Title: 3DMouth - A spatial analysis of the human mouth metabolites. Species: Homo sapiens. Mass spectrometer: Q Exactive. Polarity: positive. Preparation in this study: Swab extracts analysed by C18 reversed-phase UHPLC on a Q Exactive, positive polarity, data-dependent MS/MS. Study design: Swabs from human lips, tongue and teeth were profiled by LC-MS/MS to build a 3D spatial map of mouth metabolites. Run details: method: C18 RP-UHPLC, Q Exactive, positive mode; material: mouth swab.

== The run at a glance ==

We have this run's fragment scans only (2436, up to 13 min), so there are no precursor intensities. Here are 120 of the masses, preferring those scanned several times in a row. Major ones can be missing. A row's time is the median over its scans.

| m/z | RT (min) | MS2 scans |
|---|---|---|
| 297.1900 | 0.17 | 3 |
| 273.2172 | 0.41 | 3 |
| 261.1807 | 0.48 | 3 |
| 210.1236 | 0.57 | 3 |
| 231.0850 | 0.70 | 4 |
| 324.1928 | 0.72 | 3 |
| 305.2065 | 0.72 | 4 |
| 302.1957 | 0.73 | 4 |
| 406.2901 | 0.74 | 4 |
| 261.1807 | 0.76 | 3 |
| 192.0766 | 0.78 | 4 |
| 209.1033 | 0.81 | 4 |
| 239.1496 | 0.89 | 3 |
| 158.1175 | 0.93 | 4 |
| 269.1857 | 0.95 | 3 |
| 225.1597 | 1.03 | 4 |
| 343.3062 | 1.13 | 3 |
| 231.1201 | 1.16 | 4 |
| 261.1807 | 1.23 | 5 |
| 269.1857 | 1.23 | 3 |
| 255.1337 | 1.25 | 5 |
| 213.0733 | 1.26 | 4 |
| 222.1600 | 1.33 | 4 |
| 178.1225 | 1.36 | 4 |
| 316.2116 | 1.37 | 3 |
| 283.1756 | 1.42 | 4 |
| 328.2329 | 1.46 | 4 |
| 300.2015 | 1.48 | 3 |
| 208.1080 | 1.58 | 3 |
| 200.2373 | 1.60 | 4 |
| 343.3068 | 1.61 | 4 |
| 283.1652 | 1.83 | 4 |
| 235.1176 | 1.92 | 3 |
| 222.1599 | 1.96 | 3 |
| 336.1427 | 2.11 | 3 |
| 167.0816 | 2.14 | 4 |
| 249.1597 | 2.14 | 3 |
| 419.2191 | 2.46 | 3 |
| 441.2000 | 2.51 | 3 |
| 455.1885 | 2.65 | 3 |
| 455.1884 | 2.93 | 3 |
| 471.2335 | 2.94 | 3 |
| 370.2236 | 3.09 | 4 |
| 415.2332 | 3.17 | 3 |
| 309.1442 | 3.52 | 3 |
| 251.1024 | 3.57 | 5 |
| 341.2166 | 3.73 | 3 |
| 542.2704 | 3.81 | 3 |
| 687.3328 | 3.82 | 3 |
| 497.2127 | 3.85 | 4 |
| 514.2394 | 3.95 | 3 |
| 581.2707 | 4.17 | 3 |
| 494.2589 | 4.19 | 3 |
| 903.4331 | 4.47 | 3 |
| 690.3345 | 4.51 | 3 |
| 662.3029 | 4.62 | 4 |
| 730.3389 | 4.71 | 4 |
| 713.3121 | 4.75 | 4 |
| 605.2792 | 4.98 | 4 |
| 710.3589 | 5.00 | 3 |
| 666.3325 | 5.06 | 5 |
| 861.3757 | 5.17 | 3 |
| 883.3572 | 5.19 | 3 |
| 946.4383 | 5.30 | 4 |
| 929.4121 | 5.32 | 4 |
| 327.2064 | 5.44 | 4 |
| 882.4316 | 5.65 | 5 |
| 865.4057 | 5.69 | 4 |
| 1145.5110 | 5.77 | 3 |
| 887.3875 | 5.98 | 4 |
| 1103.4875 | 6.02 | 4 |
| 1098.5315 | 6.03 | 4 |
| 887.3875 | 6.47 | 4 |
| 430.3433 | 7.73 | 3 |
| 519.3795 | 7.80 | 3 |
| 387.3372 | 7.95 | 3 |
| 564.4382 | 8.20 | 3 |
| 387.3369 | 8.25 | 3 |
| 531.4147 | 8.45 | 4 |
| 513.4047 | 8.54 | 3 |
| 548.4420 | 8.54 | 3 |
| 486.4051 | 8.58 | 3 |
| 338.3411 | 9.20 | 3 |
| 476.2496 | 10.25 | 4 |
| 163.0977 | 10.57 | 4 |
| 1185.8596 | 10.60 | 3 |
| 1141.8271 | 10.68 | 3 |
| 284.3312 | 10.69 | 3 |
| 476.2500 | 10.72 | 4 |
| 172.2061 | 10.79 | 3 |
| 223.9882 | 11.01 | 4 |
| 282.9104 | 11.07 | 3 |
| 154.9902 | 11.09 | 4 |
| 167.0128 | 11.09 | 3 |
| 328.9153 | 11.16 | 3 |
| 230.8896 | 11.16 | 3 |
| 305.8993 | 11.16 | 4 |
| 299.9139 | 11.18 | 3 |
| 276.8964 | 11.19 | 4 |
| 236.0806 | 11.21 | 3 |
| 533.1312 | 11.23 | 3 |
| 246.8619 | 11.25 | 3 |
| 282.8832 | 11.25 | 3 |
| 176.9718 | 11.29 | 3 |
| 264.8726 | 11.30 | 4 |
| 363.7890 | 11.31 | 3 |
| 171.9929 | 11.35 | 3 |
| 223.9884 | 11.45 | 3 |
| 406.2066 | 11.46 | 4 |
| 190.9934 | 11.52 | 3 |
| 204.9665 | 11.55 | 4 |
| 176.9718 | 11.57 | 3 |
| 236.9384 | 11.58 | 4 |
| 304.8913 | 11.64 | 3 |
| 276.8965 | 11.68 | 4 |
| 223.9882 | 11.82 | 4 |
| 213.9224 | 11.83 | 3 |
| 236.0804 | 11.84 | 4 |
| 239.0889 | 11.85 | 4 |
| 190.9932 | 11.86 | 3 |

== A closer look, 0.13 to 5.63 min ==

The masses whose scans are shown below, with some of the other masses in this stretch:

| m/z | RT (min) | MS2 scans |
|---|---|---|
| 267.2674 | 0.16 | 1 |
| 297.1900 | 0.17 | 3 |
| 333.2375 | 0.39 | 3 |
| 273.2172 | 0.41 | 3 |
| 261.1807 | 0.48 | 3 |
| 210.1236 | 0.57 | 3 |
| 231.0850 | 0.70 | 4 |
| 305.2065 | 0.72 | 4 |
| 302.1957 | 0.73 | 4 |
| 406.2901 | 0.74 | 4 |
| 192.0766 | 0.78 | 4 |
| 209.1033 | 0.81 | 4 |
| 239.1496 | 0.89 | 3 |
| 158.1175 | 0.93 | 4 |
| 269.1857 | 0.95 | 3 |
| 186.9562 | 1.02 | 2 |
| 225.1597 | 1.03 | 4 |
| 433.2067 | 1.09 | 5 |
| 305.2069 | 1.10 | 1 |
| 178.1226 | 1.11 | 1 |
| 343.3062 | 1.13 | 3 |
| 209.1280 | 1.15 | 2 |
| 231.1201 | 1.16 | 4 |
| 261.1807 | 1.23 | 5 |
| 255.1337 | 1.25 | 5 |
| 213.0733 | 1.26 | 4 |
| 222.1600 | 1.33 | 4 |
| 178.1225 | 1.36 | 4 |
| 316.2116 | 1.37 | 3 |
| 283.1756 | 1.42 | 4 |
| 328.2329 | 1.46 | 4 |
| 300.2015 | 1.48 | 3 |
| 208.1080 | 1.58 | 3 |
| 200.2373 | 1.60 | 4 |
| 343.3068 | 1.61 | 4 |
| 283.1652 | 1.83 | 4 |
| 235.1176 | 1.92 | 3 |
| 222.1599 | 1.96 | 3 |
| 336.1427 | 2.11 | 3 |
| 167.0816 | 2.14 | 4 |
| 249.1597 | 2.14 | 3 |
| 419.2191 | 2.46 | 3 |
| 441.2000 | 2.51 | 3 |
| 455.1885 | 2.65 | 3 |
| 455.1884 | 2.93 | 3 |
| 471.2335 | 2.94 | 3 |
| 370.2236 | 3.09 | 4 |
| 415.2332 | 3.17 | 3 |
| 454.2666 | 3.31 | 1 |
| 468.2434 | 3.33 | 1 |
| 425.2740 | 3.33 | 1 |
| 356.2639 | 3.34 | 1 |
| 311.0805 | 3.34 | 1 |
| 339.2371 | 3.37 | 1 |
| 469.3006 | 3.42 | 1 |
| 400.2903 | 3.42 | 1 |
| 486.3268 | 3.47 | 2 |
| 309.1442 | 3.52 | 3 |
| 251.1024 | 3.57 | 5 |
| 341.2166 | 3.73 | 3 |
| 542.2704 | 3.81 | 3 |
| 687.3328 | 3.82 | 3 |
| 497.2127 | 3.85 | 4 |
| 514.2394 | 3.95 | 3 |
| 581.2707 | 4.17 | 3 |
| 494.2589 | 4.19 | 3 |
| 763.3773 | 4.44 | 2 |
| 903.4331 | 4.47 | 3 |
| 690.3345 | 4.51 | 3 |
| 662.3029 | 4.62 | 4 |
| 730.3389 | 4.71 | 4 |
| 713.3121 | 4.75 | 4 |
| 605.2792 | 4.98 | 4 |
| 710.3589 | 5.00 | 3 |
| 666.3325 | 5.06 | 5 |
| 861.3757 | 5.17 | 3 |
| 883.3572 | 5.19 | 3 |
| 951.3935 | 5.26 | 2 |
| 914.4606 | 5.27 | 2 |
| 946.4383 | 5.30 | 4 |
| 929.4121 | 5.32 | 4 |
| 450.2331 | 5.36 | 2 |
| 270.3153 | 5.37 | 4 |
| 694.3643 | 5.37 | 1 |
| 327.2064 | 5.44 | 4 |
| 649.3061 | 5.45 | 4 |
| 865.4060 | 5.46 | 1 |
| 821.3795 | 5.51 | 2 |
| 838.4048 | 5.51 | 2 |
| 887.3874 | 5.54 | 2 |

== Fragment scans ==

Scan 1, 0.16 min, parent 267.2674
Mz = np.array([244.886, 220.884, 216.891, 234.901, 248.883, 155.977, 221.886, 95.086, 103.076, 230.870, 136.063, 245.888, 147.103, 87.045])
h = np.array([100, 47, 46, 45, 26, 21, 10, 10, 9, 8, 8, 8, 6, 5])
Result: Best ion formula, uncertain: C18H35O+. This scan alone may not settle the call. Some main peaks are unassigned, so the spectrum may be mixed.

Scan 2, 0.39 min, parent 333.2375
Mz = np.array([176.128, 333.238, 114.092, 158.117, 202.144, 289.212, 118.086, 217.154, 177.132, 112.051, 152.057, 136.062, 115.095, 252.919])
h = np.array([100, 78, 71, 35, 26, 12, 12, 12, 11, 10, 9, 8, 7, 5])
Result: By mass alone: 118.086 C5H12NO2+. Formula candidates: C16H33N2O5+, score 0.21. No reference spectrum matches.

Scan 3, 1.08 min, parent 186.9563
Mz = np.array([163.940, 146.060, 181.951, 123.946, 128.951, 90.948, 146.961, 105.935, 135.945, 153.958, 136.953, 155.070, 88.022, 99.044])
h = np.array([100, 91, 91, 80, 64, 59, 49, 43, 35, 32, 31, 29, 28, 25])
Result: Reads as inorganic or metal-containing ion.

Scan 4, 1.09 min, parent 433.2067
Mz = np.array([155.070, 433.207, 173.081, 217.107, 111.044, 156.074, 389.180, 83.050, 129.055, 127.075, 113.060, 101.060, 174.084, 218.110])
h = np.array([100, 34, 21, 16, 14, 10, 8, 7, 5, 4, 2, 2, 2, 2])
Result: Tentatively 1,4,7,14,17,20-hexaoxacyclohexacosane-8,13,21,26-tetrone, O=C1CCCCC(=O)OCCOCCOC(=O)CCCCC(=O)OCCOCCO1 (C20H32O10, [M+H]+). Likely class: Carboxylic acids and derivatives.
Candidates for C20H32O10 [M+H]+, with the chance of each:
- 1,4,7,14,17,20-hexaoxacyclohexacosane-8,13,21,26-tetrone, O=C1CCCCC(=O)OCCOCCOC(=O)CCCCC(=O)OCCOCCO1 (67%)
- other (33%)
Assigned peaks:
- 83.050 C5H7O+
- 111.044 C6H7O2+
- 127.075 C7H11O2+
- 129.055 C6H9O3+
- 217.107 C10H17O5+
- 389.180 C18H29O9+
- 433.207 C20H33O10+ (precursor)

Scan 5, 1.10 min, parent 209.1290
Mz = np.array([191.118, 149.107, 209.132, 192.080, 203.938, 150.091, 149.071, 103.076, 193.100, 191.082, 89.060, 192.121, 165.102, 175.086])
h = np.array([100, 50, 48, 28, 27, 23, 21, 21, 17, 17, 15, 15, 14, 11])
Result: Best ion formula, uncertain: C11H17N2O2+.
Assigned peaks:
- 103.076 C5H11O2+
- 149.071 C8H9N2O+
- 149.107 C9H13N2+
- 150.091 C9H12NO+
- 165.102 C9H13N2O+
- 175.086 C10H11N2O+
- 191.118 C11H15N2O+
- 193.100 C10H13N2O2+

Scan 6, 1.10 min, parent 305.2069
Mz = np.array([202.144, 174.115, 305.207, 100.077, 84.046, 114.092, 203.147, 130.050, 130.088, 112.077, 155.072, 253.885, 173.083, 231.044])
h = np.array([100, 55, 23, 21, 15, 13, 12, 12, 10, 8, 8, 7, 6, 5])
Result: Formula candidates: C14H29N2O5+, score 0.86. Top candidate: [M+H]+ of C14H28N2O5. Under C14H29N2O5+: assigned product ions: 202.144 C10H20NO3+, 130.088 C6H12NO2+, 130.050 C5H8NO3+, 114.092 C6H12NO+, 112.077 C6H10NO+, 100.077 C5H10NO+, 84.046 C4H6NO+. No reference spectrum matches.

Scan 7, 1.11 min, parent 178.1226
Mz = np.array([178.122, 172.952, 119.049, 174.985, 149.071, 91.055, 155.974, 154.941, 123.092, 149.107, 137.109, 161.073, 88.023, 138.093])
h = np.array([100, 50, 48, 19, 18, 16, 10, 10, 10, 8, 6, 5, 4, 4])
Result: Composition C11H16NO+; not identified further.

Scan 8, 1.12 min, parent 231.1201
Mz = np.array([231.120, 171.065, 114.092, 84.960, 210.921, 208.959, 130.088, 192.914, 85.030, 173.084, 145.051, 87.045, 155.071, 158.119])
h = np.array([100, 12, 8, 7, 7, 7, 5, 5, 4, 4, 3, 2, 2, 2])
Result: Best ion formula, uncertain: C9H20NaO5+. This scan alone may not settle the call.

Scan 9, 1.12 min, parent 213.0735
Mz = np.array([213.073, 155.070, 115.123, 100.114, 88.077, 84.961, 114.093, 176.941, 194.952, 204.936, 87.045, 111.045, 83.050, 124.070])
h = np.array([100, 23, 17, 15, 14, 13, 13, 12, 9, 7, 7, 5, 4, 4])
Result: Best ion formula, uncertain: C8H14NaO5+. This scan alone may not settle the call.

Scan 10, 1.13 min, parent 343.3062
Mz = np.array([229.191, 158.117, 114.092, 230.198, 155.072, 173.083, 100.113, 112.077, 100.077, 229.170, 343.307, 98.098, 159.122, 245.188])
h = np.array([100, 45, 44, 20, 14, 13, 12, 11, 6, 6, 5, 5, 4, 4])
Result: By mass alone: 100.113 C6H14N+. Formula candidates: C18H39N4O2+, score 0.37. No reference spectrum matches.

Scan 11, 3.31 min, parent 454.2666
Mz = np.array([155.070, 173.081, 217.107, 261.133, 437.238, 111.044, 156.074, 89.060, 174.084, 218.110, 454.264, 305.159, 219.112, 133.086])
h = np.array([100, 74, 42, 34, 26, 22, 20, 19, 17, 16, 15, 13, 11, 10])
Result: Composition C20H40NO10+; not identified further. This ion alone may not settle the call.
Assigned peaks:
- 89.060 C4H9O2+
- 111.044 C6H7O2+
- 133.086 C6H13O3+
- 217.107 C10H17O5+
- 261.133 C12H21O6+
- 305.159 C14H25O7+
- 437.238 C20H37O10+
- 454.264 C20H40NO10+ (precursor)

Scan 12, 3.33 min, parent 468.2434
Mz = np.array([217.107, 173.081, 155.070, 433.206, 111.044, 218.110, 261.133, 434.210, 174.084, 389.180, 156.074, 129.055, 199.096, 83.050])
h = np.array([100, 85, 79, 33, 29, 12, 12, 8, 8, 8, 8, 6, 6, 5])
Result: C20H38NO11+; most likely C20H34O11 as [M+NH4]+. No structure assigned. Likely class: Carboxylic acids and derivatives.
Candidates for C20H34O11 [M+NH4]+, with the chance of each:
- O=C(O)CCCCC(=O)OCCOCCOCCOCCOC(=O)CCCCC(=O)O (7%)
- O=C(CCCCC(=O)OCCOCCOC(=O)CCCCC(=O)OCCO)OCCO (in silico) (5%)
- other (88%)
Assigned peaks:
- 83.050 C5H7O+
- 111.044 C6H7O2+
- 129.055 C6H9O3+
- 199.096 C10H15O4+
- 217.107 C10H17O5+
- 261.133 C12H21O6+
- 389.180 C18H29O9+
- 433.206 C20H33O10+

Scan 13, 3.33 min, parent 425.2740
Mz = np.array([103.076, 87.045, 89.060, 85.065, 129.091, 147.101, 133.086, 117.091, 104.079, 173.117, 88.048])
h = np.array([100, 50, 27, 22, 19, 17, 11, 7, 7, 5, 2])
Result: C20H41O9+; most likely C20H40O9 as [M+H]+. No structure assigned.
Candidates for C20H40O9 [M+H]+, with the chance of each:
- C=CCOCCOCCOCCOCCOCCOCCOCCOCCOC (47%)
- C=C(C)OCCOCCOCCOCCOCCOCCOCCOCCOC (in silico) (3%)
- other (50%)
Assigned peaks:
- 85.065 C5H9O+
- 87.045 C4H7O2+
- 89.060 C4H9O2+
- 103.076 C5H11O2+
- 117.091 C6H13O2+
- 129.091 C7H13O2+
- 133.086 C6H13O3+
- 147.101 C7H15O3+
- 173.117 C9H17O3+

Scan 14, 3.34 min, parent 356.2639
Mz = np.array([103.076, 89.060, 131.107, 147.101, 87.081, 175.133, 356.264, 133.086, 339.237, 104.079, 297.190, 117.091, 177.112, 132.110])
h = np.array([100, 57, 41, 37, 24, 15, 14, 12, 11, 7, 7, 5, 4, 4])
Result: C16H38NO7+; most likely C16H34O7 as [M+NH4]+. No structure assigned.
Candidates for C16H34O7 [M+NH4]+, with the chance of each:
- CCCOCCOCCOCCOCCOCCOCCOC (26%)
- COCCOCCOCCOCCOCCOCCOC(C)C (12%)
- other (62%)
Assigned peaks:
- 87.081 C5H11O+
- 89.060 C4H9O2+
- 103.076 C5H11O2+
- 117.091 C6H13O2+
- 131.107 C7H15O2+
- 133.086 C6H13O3+
- 147.101 C7H15O3+
- 175.133 C9H19O3+
- 177.112 C8H17O4+
- 297.190 C13H29O7+
- 339.237 C16H35O7+
- 356.264 C16H38NO7+ (precursor)

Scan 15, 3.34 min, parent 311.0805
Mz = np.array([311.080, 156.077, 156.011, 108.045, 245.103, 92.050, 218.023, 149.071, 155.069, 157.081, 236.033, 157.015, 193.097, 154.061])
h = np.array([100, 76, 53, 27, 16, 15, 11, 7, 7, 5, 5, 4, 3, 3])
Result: [M+H]+ of Sulfadimethoxine (C12H14N4O4S); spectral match. COc1cc(NS(=O)(=O)c2ccc(N)cc2)nc(OC)n1 Could also be Sulfadoxine (COc1ncnc(NS(=O)(=O)c2ccc(N)cc2)c1OC).
Assigned peaks:
- 92.050 C6H6N+
- 108.045 C6H6NO+
- 154.061 C6H8N3O2+
- 156.011 C6H6NO2S+
- 156.077 C6H10N3O2+
- 245.103 C12H13N4O2+
- 311.080 C12H15N4O4S+ (precursor)

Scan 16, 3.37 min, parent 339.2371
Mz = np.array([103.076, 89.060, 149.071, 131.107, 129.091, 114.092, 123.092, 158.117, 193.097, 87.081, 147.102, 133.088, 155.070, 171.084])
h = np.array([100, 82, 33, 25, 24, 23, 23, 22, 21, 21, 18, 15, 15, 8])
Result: Comes out with scan 14, and the two masses fit one molecule, C16H34O7, as [M+NH4]+ there and [M+H]+ here. That would make the ion C16H35O7+.
Assigned peaks:
- 87.081 C5H11O+
- 89.060 C4H9O2+
- 103.076 C5H11O2+
- 129.091 C7H13O2+
- 131.107 C7H15O2+
- 133.088 C6H13O3+
- 147.102 C7H15O3+

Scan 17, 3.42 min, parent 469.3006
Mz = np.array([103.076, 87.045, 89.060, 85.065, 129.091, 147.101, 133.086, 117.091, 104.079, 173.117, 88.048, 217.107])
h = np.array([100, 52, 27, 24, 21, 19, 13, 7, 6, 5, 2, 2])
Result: Composition C22H45O10+; not identified further.
Assigned peaks:
- 85.065 C5H9O+
- 87.045 C4H7O2+
- 89.060 C4H9O2+
- 103.076 C5H11O2+
- 117.091 C6H13O2+
- 129.091 C7H13O2+
- 133.086 C6H13O3+
- 147.101 C7H15O3+
- 173.117 C9H17O3+

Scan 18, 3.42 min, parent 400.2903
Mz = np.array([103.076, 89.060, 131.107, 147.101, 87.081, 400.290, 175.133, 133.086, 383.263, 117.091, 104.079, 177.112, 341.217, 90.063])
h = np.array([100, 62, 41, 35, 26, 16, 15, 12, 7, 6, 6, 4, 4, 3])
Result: C18H42NO8+; most likely C18H38O8 as [M+NH4]+. No structure assigned.
Assigned peaks:
- 87.081 C5H11O+
- 89.060 C4H9O2+
- 103.076 C5H11O2+
- 117.091 C6H13O2+
- 131.107 C7H15O2+
- 133.086 C6H13O3+
- 147.101 C7H15O3+
- 175.133 C9H19O3+
- 177.112 C8H17O4+
- 341.217 C15H33O8+
- 383.263 C18H39O8+
- 400.290 C18H42NO8+ (precursor)

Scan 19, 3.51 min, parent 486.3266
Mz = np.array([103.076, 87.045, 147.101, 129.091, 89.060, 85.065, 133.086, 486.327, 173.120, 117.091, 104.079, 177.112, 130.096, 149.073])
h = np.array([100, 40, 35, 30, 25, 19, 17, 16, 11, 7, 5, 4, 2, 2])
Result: Tentatively C=CCOCCOCCOCCOCCOCCOCCOCCOCCOCCOC (C22H44O10, [M+NH4]+).
Candidates for C22H44O10 [M+NH4]+, with the chance of each:
- C=CCOCCOCCOCCOCCOCCOCCOCCOCCOCCOC (61%)
- other (39%)
Assigned peaks:
- 85.065 C5H9O+
- 87.045 C4H7O2+
- 89.060 C4H9O2+
- 103.076 C5H11O2+
- 117.091 C6H13O2+
- 129.091 C7H13O2+
- 133.086 C6H13O3+
- 147.101 C7H15O3+
- 177.112 C8H17O4+
- 486.327 C22H48NO10+ (precursor)

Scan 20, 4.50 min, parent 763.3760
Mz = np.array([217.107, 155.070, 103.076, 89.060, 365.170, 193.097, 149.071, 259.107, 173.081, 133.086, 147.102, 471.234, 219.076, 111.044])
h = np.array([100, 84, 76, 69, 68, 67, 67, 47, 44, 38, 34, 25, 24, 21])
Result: By mass alone: 89.060 C4H9O2+. No confident formula. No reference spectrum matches.

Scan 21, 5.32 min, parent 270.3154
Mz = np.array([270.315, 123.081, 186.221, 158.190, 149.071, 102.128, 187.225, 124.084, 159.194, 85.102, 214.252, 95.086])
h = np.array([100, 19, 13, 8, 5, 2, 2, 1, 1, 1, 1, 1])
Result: Composition C18H40N+; not identified further.

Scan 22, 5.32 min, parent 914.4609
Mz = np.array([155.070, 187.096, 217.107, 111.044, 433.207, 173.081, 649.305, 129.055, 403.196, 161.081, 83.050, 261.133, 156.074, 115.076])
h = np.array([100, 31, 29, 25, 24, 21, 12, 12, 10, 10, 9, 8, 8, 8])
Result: C41H72NO21+; most likely C41H68O21 as [M+NH4]+. No structure assigned.
Assigned peaks:
- 83.050 C5H7O+
- 111.044 C6H7O2+
- 115.076 C6H11O2+
- 129.055 C6H9O3+
- 161.081 C7H13O4+
- 187.096 C9H15O4+
- 217.107 C10H17O5+
- 261.133 C12H21O6+
- 649.305 C30H49O15+

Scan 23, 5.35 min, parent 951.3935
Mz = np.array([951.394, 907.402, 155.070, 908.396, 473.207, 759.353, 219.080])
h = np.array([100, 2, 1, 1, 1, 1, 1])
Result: Precursor loses HNCO to 908.396, CO2 to 907.402. No confident formula. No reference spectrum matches.

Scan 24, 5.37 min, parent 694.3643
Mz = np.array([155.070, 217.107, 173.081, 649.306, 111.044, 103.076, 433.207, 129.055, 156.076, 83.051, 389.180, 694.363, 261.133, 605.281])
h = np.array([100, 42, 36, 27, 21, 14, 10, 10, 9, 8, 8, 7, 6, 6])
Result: Precursor loses C2H7N to 649.306. No confident formula. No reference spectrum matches.

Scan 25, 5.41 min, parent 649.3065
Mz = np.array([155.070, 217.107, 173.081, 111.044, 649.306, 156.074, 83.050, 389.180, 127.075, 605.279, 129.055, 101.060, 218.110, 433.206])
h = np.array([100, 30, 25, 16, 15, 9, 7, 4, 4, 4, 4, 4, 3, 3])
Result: Best ion formula, uncertain: C30H49O15+.
Candidates for C30H48O15 [M+H]+, with the chance of each:
- O=C1CCCCC(=O)OCCOCCOC(=O)CCCCC(=O)OCCOCCOC(=O)CCCCC(=O)OCCOCCO1 (in silico) (22%)
- other (78%)
Assigned peaks:
- 83.050 C5H7O+
- 111.044 C6H7O2+
- 127.075 C7H11O2+
- 217.107 C10H17O5+
- 389.180 C18H29O9+
- 605.279 C28H45O14+
- 649.306 C30H49O15+ (precursor)

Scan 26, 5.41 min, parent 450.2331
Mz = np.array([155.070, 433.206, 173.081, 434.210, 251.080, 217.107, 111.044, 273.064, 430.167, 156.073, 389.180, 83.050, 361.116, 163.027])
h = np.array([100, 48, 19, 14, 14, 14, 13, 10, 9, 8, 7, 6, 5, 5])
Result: [M+NH4]+ of C20H32O10, probably 1,4,7,14,17,20-hexaoxacyclohexacosane-8,13,21,26-tetrone, O=C1CCCCC(=O)OCCOCCOC(=O)CCCCC(=O)OCCOCCO1.
Candidates for C20H32O10 [M+NH4]+, with the chance of each:
- 1,4,7,14,17,20-hexaoxacyclohexacosane-8,13,21,26-tetrone, O=C1CCCCC(=O)OCCOCCOC(=O)CCCCC(=O)OCCOCCO1 (72%)
- other (28%)
Assigned peaks:
- 83.050 C5H7O+
- 111.044 C6H7O2+
- 217.107 C10H17O5+
- 251.080 C9H15O8+
- 389.180 C18H29O9+
- 433.206 C20H33O10+

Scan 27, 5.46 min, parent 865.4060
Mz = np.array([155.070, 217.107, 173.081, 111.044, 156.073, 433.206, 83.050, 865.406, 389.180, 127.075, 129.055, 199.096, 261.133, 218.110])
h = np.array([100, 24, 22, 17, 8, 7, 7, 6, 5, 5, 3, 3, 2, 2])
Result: Best ion formula, uncertain: C40H65O20+.
Assigned peaks:
- 83.050 C5H7O+
- 111.044 C6H7O2+
- 127.075 C7H11O2+
- 217.107 C10H17O5+
- 865.406 C40H65O20+ (precursor)

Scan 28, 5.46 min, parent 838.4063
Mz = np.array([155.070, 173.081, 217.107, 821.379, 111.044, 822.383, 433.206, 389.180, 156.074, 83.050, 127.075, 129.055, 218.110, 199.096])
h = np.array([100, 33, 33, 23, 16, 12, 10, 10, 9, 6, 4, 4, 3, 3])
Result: C38H64NO19+; most likely C38H60O19 as [M+NH4]+. No structure assigned.
Assigned peaks:
- 83.050 C5H7O+
- 111.044 C6H7O2+
- 127.075 C7H11O2+
- 217.107 C10H17O5+
- 821.379 C38H61O19+
- 822.383 C37H60NO19+

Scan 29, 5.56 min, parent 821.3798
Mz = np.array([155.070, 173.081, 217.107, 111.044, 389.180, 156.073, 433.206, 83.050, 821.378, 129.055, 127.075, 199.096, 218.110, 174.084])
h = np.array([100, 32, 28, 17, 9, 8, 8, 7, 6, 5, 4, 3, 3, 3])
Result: Elutes with scan 28, and the two masses fit one molecule, C38H60O19, as [M+NH4]+ there and [M+H]+ here. That would make the ion C38H61O19+.
Candidates for C38H60O19 [M+H]+, with the chance of each:
- O=C1CCCCC(=O)OCCOCCOC(=O)CCCCC(=O)OCCOC(=O)CCCCC(=O)OCCOCCOC(=O)CCCCC(=O)OCCOCCO1 (in silico) (18%)
- other (82%)
Assigned peaks:
- 83.050 C5H7O+
- 111.044 C6H7O2+
- 127.075 C7H11O2+
- 129.055 C6H9O3+
- 217.107 C10H17O5+
- 821.378 C38H61O19+ (precursor)

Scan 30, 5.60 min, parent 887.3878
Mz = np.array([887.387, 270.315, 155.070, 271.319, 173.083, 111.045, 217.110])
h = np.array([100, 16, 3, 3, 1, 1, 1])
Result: Best ion formula, uncertain: C40H64NaO20+. This scan alone may not settle the call.

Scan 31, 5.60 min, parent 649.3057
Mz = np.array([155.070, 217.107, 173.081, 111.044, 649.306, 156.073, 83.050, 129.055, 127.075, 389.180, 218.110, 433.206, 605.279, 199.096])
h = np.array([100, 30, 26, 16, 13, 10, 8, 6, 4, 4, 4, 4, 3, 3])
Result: Best ion formula, uncertain: C30H49O15+.
Candidates for C30H48O15 [M+H]+, with the chance of each:
- O=C1CCCCC(=O)OCCOCCOC(=O)CCCCC(=O)OCCOCCOC(=O)CCCCC(=O)OCCOCCO1 (in silico) (22%)
- other (78%)
Assigned peaks:
- 83.050 C5H7O+
- 111.044 C6H7O2+
- 127.075 C7H11O2+
- 129.055 C6H9O3+
- 217.107 C10H17O5+
- 389.180 C18H29O9+
- 649.306 C30H49O15+ (precursor)

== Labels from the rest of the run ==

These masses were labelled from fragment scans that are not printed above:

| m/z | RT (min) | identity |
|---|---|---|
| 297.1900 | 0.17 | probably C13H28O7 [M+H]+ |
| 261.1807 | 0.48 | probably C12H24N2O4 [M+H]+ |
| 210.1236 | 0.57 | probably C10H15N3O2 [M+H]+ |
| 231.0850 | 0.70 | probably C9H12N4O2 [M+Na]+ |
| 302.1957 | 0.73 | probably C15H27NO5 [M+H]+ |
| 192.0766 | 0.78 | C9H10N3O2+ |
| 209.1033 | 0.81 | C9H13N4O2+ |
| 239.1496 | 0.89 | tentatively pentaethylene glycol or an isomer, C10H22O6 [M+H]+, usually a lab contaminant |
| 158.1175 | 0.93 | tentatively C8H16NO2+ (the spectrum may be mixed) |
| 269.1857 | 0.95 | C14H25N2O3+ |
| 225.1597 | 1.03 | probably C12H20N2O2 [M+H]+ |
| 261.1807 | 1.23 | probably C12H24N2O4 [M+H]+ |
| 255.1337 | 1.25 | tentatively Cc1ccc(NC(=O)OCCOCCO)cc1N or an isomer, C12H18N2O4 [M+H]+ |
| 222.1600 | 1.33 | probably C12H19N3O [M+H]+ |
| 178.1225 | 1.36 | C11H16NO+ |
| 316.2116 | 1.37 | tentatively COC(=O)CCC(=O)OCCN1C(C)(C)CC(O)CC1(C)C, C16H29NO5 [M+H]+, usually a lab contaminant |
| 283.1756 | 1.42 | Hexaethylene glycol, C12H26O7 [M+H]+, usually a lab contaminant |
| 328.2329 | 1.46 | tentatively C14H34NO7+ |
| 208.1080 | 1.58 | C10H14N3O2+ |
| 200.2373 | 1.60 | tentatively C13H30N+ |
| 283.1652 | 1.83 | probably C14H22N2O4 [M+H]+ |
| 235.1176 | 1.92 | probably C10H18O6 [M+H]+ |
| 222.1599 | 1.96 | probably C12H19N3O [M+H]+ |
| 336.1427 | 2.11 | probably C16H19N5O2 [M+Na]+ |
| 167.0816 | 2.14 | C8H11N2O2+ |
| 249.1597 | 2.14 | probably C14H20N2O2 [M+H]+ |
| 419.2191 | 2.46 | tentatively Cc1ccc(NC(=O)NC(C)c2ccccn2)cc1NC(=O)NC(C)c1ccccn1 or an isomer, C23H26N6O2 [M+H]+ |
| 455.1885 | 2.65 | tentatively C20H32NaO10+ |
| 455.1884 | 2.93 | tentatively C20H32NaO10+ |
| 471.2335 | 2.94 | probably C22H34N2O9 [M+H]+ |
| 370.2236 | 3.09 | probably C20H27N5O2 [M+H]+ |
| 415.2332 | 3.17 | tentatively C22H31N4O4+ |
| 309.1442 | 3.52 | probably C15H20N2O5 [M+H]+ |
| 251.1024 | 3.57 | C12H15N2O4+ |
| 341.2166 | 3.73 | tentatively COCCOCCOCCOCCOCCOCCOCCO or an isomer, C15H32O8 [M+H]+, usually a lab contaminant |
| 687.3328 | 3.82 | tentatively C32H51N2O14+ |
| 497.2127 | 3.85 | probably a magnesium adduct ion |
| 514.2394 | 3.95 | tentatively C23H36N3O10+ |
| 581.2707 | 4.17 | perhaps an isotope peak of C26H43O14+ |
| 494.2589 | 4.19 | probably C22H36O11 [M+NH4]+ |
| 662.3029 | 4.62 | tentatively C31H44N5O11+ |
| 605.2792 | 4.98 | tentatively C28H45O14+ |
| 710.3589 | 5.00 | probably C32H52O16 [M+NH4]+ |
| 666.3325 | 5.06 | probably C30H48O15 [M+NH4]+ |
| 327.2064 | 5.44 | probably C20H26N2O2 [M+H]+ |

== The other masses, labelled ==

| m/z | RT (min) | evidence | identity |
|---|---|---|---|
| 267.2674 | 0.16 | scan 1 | tentatively C18H35O+ (the spectrum may be mixed) |
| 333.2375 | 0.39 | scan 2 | unknown |
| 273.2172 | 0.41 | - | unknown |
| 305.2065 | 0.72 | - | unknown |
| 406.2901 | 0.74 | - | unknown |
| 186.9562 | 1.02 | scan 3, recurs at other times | probably an inorganic or metal-containing ion (perhaps background, or a peak's tail) |
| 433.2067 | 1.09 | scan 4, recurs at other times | tentatively 1,4,7,14,17,20-hexaoxacyclohexacosane-8,13,21,26-tetrone, C20H32O10 [M+H]+, usually a lab contaminant (perhaps background, or a peak's tail) |
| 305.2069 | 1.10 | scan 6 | unknown |
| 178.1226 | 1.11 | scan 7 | probably C11H16NO+ |
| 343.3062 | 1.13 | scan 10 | unknown |
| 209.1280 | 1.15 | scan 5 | tentatively C11H17N2O2+ |
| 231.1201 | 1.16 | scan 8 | tentatively C9H20NaO5+ |
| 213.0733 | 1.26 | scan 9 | tentatively C8H14NaO5+ |
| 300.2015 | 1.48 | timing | probably [M+NH4]+ of the molecule that gives 283.1756 (Hexaethylene glycol), usually a lab contaminant |
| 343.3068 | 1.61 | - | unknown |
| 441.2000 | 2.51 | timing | probably [M+Na]+ of the molecule that gives 419.2191 (C23H26N6O2) |
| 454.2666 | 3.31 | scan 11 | probably C20H40NO10+ |
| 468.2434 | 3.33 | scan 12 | probably C20H34O11 [M+NH4]+ |
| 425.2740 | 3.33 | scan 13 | probably C20H40O9 [M+H]+, in a PEG-type series, so probably a contaminant |
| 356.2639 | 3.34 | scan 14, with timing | probably [M+NH4]+ of the molecule that gives 339.2371 (C16H34O7) |
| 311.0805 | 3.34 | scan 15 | putatively Sulfadimethoxine or an isomer, C12H14N4O4S [M+H]+, often an added standard |
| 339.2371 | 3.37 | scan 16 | probably C16H34O7 [M+H]+ |
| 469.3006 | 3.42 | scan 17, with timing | probably [M+H]+ of the molecule that gives 486.3268 (tentatively C=CCOCCOCCOCCOCCOCCOCCOCCOCCOCCOC), usually a lab contaminant |
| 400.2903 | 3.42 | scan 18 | probably C18H38O8 [M+NH4]+, in a PEG-type series, so probably a contaminant |
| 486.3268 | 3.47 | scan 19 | tentatively C=CCOCCOCCOCCOCCOCCOCCOCCOCCOCCOC, C22H44O10 [M+NH4]+, usually a lab contaminant |
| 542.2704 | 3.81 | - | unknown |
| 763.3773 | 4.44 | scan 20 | unknown |
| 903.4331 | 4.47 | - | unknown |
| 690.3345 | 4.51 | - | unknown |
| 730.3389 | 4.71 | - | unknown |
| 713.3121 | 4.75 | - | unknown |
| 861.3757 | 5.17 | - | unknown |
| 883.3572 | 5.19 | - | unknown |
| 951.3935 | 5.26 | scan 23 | unknown |
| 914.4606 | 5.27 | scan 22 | probably C41H68O21 [M+NH4]+ |
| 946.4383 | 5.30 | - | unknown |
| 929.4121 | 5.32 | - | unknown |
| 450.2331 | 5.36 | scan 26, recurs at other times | likely 1,4,7,14,17,20-hexaoxacyclohexacosane-8,13,21,26-tetrone, C20H32O10 [M+NH4]+, usually a lab contaminant (perhaps background, or a peak's tail) |
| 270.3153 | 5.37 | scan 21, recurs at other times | probably C18H40N+ (perhaps background, or a peak's tail) |
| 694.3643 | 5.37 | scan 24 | unknown |
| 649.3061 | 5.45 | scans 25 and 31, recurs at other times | tentatively C30H49O15+ (perhaps background, or a peak's tail) |
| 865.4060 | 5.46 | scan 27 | tentatively C40H65O20+ |
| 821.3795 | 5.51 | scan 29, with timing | probably [M+H]+ of the molecule that gives 838.4048 (C38H60O19) |
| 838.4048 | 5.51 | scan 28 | probably C38H60O19 [M+NH4]+ |
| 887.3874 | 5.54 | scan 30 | tentatively C40H64NaO20+ |

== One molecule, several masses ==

- At 1.42 min, 2 masses probably come from one molecule, Hexaethylene glycol (C12H26O7), usually a lab contaminant: 283.1756 [M+H]+ and 300.2015 [M+NH4]+.
- At 2.46 min, 2 masses probably come from one molecule, tentatively Cc1ccc(NC(=O)NC(C)c2ccccn2)cc1NC(=O)NC(C)c1ccccn1 or an isomer (C23H26N6O2): 419.2191 [M+H]+ and 441.2000 [M+Na]+.
- At 3.37 min, 2 masses probably come from one molecule, C16H34O7: 339.2371 [M+H]+ and 356.2639 [M+NH4]+.
- At 3.47 min, 2 masses probably come from one molecule, tentatively C=CCOCCOCCOCCOCCOCCOCCOCCOCCOCCOC (C22H44O10), usually a lab contaminant: 486.3268 [M+NH4]+ and 469.3006 [M+H]+.
- At 5.51 min, 2 masses probably come from one molecule, C38H60O19: 838.4048 [M+NH4]+ and 821.3795 [M+H]+.